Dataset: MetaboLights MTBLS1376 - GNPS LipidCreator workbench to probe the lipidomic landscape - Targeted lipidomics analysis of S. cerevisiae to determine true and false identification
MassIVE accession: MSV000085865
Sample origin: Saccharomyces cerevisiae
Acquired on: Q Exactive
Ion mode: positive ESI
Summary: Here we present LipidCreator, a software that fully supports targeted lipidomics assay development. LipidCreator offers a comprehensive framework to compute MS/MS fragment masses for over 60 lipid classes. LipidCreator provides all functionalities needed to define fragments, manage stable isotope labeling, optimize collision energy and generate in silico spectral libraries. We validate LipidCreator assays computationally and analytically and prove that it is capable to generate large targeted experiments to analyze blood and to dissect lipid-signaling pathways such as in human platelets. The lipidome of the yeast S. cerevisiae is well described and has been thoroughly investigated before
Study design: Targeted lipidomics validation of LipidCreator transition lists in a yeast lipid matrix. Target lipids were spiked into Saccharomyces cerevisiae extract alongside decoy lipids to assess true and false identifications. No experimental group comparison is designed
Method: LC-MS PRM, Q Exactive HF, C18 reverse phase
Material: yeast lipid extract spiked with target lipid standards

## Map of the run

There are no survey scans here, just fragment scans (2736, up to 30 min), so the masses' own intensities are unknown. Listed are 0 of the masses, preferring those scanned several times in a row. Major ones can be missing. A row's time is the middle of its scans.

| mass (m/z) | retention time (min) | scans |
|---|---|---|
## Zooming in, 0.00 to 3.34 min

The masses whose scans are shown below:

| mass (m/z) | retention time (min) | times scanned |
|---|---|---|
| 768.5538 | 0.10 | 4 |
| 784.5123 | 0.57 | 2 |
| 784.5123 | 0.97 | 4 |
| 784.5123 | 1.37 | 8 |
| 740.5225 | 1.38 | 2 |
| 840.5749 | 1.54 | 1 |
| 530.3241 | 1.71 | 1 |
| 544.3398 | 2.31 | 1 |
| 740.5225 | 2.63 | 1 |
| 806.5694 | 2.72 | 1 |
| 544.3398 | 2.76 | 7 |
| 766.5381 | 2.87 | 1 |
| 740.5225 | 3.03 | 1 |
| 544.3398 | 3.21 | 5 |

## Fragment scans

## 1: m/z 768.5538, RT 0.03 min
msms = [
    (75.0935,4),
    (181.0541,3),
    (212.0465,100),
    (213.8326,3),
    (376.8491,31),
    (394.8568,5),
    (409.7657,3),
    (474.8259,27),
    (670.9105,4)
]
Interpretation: Tentatively the lipid PE 38:4 (C43H78NO8P, [M+H]+). (p = 0.61)

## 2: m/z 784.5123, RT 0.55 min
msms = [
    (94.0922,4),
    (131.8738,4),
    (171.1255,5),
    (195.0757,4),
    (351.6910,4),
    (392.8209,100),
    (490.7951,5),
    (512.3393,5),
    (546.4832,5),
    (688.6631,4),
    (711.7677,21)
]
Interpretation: Tentative composition C42H75NO10P+. Some main peaks are unassigned, so the spectrum may be mixed.

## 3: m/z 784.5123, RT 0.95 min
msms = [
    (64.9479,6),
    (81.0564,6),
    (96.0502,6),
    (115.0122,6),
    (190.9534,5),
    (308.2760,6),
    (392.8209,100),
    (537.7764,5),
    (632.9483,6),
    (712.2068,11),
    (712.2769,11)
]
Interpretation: Tentative composition C42H75NO10P+. Some main peaks are unassigned, so the spectrum may be mixed.

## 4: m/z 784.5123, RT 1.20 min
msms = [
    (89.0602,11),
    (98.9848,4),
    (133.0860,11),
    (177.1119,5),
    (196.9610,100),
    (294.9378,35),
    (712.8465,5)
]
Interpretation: Low-mass fragments fit 133.0860 C6H13O3+, 89.0602 C4H9O2+. Formula: undetermined. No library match.

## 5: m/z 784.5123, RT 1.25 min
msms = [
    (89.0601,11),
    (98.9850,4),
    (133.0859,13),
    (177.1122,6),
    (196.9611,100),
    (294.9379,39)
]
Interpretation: Low-mass fragments fit 133.0859 C6H13O3+, 89.0601 C4H9O2+. Formula: undetermined. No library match.

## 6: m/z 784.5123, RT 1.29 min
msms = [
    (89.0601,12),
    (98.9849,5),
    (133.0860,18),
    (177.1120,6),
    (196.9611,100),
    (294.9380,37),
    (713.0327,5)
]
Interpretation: Low-mass fragments fit 133.0860 C6H13O3+, 89.0601 C4H9O2+. Formula: undetermined. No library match.

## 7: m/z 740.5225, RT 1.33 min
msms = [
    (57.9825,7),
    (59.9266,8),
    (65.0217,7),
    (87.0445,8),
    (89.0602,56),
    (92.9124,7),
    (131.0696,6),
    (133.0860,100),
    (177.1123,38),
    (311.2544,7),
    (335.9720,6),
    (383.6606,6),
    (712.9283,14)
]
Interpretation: Tentative composition C41H75NO8P+. (p = 0.59)

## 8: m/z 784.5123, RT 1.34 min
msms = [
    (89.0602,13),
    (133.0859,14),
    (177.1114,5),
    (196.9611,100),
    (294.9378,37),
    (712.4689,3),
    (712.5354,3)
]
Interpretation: Low-mass fragments fit 133.0859 C6H13O3+, 89.0602 C4H9O2+. Formula: undetermined. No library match.

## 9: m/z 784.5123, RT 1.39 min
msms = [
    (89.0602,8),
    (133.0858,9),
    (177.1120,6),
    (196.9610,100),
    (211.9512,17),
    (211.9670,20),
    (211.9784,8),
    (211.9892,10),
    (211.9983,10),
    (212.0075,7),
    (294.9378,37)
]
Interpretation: Low-mass fragments fit 133.0858 C6H13O3+, 89.0602 C4H9O2+. Formula: undetermined. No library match.

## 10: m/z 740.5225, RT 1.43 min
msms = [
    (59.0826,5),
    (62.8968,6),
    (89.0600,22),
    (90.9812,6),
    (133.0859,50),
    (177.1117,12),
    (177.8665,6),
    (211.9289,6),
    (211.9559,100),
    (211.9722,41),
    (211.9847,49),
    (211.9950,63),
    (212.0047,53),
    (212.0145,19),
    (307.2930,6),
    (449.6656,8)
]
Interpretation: Tentative composition C41H75NO8P+. A better scan would help confirm this. Some main peaks are unassigned, so the spectrum may be mixed.

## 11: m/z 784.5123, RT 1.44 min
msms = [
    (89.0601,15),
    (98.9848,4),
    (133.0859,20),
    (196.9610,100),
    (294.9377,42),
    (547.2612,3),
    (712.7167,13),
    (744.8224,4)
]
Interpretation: Low-mass fragments fit 133.0859 C6H13O3+, 89.0601 C4H9O2+. Formula: undetermined. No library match.

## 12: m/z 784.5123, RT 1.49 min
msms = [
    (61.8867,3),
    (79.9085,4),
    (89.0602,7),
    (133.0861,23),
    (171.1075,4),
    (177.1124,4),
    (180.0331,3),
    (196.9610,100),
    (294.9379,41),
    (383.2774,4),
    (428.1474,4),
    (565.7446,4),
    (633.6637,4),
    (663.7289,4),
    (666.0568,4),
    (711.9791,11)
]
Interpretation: Low-mass fragments fit 133.0861 C6H13O3+, 89.0602 C4H9O2+. Formula: undetermined. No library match.

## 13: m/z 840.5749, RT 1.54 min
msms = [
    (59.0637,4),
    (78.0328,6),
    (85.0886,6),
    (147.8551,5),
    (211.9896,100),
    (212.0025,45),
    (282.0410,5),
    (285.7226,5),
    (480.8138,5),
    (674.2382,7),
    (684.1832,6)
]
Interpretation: Tentative composition C46H83NO10P+. (p = 0.55)

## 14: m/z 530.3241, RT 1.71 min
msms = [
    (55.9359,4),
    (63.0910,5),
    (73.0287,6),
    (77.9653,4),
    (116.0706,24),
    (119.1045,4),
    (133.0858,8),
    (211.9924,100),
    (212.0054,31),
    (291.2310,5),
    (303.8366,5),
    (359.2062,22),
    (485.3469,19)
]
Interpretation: Low-mass fragments fit 133.0858 C6H13O3+, 116.0706 C5H10NO2+, 73.0287 C3H5O2+. Formula: undetermined. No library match.

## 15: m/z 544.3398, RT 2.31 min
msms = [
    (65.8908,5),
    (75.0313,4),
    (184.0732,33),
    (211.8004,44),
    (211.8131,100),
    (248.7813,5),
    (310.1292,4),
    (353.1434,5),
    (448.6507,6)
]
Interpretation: Tentative composition C28H51NO7P+. A better scan would help confirm this. Some main peaks are unassigned, so the spectrum may be mixed.

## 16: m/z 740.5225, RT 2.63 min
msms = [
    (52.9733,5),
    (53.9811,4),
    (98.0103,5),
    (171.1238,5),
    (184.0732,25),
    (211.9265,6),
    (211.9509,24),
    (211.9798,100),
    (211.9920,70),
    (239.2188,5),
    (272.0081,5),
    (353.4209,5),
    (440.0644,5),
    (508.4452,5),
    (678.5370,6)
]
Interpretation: Composition C41H75NO8P+; not identified further. A better scan would help confirm this. Some main peaks are unassigned, so the spectrum may be mixed.

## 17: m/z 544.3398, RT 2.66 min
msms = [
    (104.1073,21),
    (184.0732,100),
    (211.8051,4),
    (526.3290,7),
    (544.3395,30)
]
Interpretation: Assigned product ions: 184.0732 C5H15NO4P+, 104.1073 C5H14NO+. Likely formula C28H50NO7P ([M+H]+, ion C28H51NO7P+). (p = 0.83)

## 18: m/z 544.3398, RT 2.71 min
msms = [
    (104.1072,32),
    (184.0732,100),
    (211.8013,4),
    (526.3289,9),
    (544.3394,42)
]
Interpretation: Likely the lipid LPC 20:4 (C28H50NO7P, [M+H]+). (p = 0.73)

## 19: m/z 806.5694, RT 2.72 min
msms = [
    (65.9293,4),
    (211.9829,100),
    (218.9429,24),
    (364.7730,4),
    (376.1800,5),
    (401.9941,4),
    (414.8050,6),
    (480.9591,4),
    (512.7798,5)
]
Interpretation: Tentative composition C46H81NO8P+.

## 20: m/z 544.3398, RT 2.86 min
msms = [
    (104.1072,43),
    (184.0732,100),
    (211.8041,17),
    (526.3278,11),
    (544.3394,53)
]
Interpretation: Likely formula C28H50NO7P ([M+H]+, ion C28H51NO7P+). (p = 0.82) Likely class: Glycerophospholipids.

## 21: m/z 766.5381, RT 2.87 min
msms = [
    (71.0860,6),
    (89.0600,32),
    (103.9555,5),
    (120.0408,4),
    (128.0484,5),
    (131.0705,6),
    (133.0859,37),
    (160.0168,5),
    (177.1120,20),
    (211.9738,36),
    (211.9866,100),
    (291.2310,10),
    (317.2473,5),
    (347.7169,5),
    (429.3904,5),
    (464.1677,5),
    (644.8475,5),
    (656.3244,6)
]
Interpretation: Tentative composition C43H77NO8P+. (p = 0.53)

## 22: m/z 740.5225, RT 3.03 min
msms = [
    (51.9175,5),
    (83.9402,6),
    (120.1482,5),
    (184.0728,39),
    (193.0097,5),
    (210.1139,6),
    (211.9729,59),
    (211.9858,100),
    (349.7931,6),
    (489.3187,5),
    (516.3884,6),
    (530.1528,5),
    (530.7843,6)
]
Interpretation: Composition C41H75NO8P+; not identified further. A better scan would help confirm this.

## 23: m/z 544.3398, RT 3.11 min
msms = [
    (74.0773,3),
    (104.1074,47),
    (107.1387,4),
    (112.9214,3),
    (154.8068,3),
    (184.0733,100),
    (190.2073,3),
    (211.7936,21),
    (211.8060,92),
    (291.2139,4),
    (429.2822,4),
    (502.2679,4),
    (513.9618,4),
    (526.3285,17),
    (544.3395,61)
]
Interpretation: lysophosphatidylcholine; LPC 20:4; C28H50NO7P; [M+H]+.

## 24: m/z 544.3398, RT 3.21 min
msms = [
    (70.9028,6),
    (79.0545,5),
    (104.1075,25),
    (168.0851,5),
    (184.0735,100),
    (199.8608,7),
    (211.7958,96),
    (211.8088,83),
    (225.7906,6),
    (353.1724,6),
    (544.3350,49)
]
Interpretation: Peaks explained: 353.1724 C15H30O7P+, 184.0735 C5H15NO4P+, 104.1075 C5H14NO+, 79.0545 C6H7+. lysophosphatidylcholine; LPC 20:4; C28H50NO7P; [M+H]+.

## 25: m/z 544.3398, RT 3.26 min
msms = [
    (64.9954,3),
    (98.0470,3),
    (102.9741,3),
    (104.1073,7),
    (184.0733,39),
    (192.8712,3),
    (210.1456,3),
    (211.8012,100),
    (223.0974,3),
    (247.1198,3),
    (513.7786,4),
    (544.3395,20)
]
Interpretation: Level 3: LPC 20:4 | C28H50NO7P | [M+H]+.

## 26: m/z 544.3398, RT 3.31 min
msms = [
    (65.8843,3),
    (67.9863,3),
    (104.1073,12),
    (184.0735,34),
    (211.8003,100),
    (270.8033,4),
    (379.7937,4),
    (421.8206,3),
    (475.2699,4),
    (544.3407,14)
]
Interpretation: Fragments are those of a lysophosphatidylcholine. Mass fits LPC 20:4, C28H50NO7P, as [M+H]+.

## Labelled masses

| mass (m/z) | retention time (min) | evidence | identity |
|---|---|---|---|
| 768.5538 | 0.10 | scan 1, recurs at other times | tentatively PE 38:4, C43H78NO8P [M+H]+ (perhaps background, or a peak's tail) |
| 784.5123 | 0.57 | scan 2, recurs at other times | tentatively C42H75NO10P+ (the spectrum may be mixed) (perhaps background, or a peak's tail) |
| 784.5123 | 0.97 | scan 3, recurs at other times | tentatively C42H75NO10P+ (the spectrum may be mixed) (perhaps background, or a peak's tail) |
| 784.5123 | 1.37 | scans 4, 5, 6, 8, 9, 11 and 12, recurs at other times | unassigned (perhaps background, or a peak's tail) |
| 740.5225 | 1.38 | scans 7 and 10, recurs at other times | tentatively C41H75NO8P+ (perhaps background, or a peak's tail) |
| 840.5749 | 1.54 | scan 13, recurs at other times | tentatively C46H83NO10P+ (perhaps background, or a peak's tail) |
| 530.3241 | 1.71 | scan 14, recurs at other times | unassigned (perhaps background, or a peak's tail) |
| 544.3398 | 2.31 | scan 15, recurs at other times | tentatively C28H51NO7P+ (the spectrum may be mixed) (perhaps background, or a peak's tail) |
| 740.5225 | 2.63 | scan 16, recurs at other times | probably C41H75NO8P+ (the spectrum may be mixed) (perhaps background, or a peak's tail) |
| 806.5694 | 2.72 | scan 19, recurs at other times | tentatively C46H81NO8P+ (perhaps background, or a peak's tail) |
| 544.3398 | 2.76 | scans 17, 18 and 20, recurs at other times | likely LPC 20:4, C28H50NO7P [M+H]+ (perhaps background, or a peak's tail) |
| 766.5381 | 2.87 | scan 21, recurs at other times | tentatively C43H77NO8P+ (perhaps background, or a peak's tail) |
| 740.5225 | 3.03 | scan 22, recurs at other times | probably C41H75NO8P+ (perhaps background, or a peak's tail) |
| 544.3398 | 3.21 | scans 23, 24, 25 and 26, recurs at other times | LPC 20:4, C28H50NO7P [M+H]+ (perhaps background, or a peak's tail) |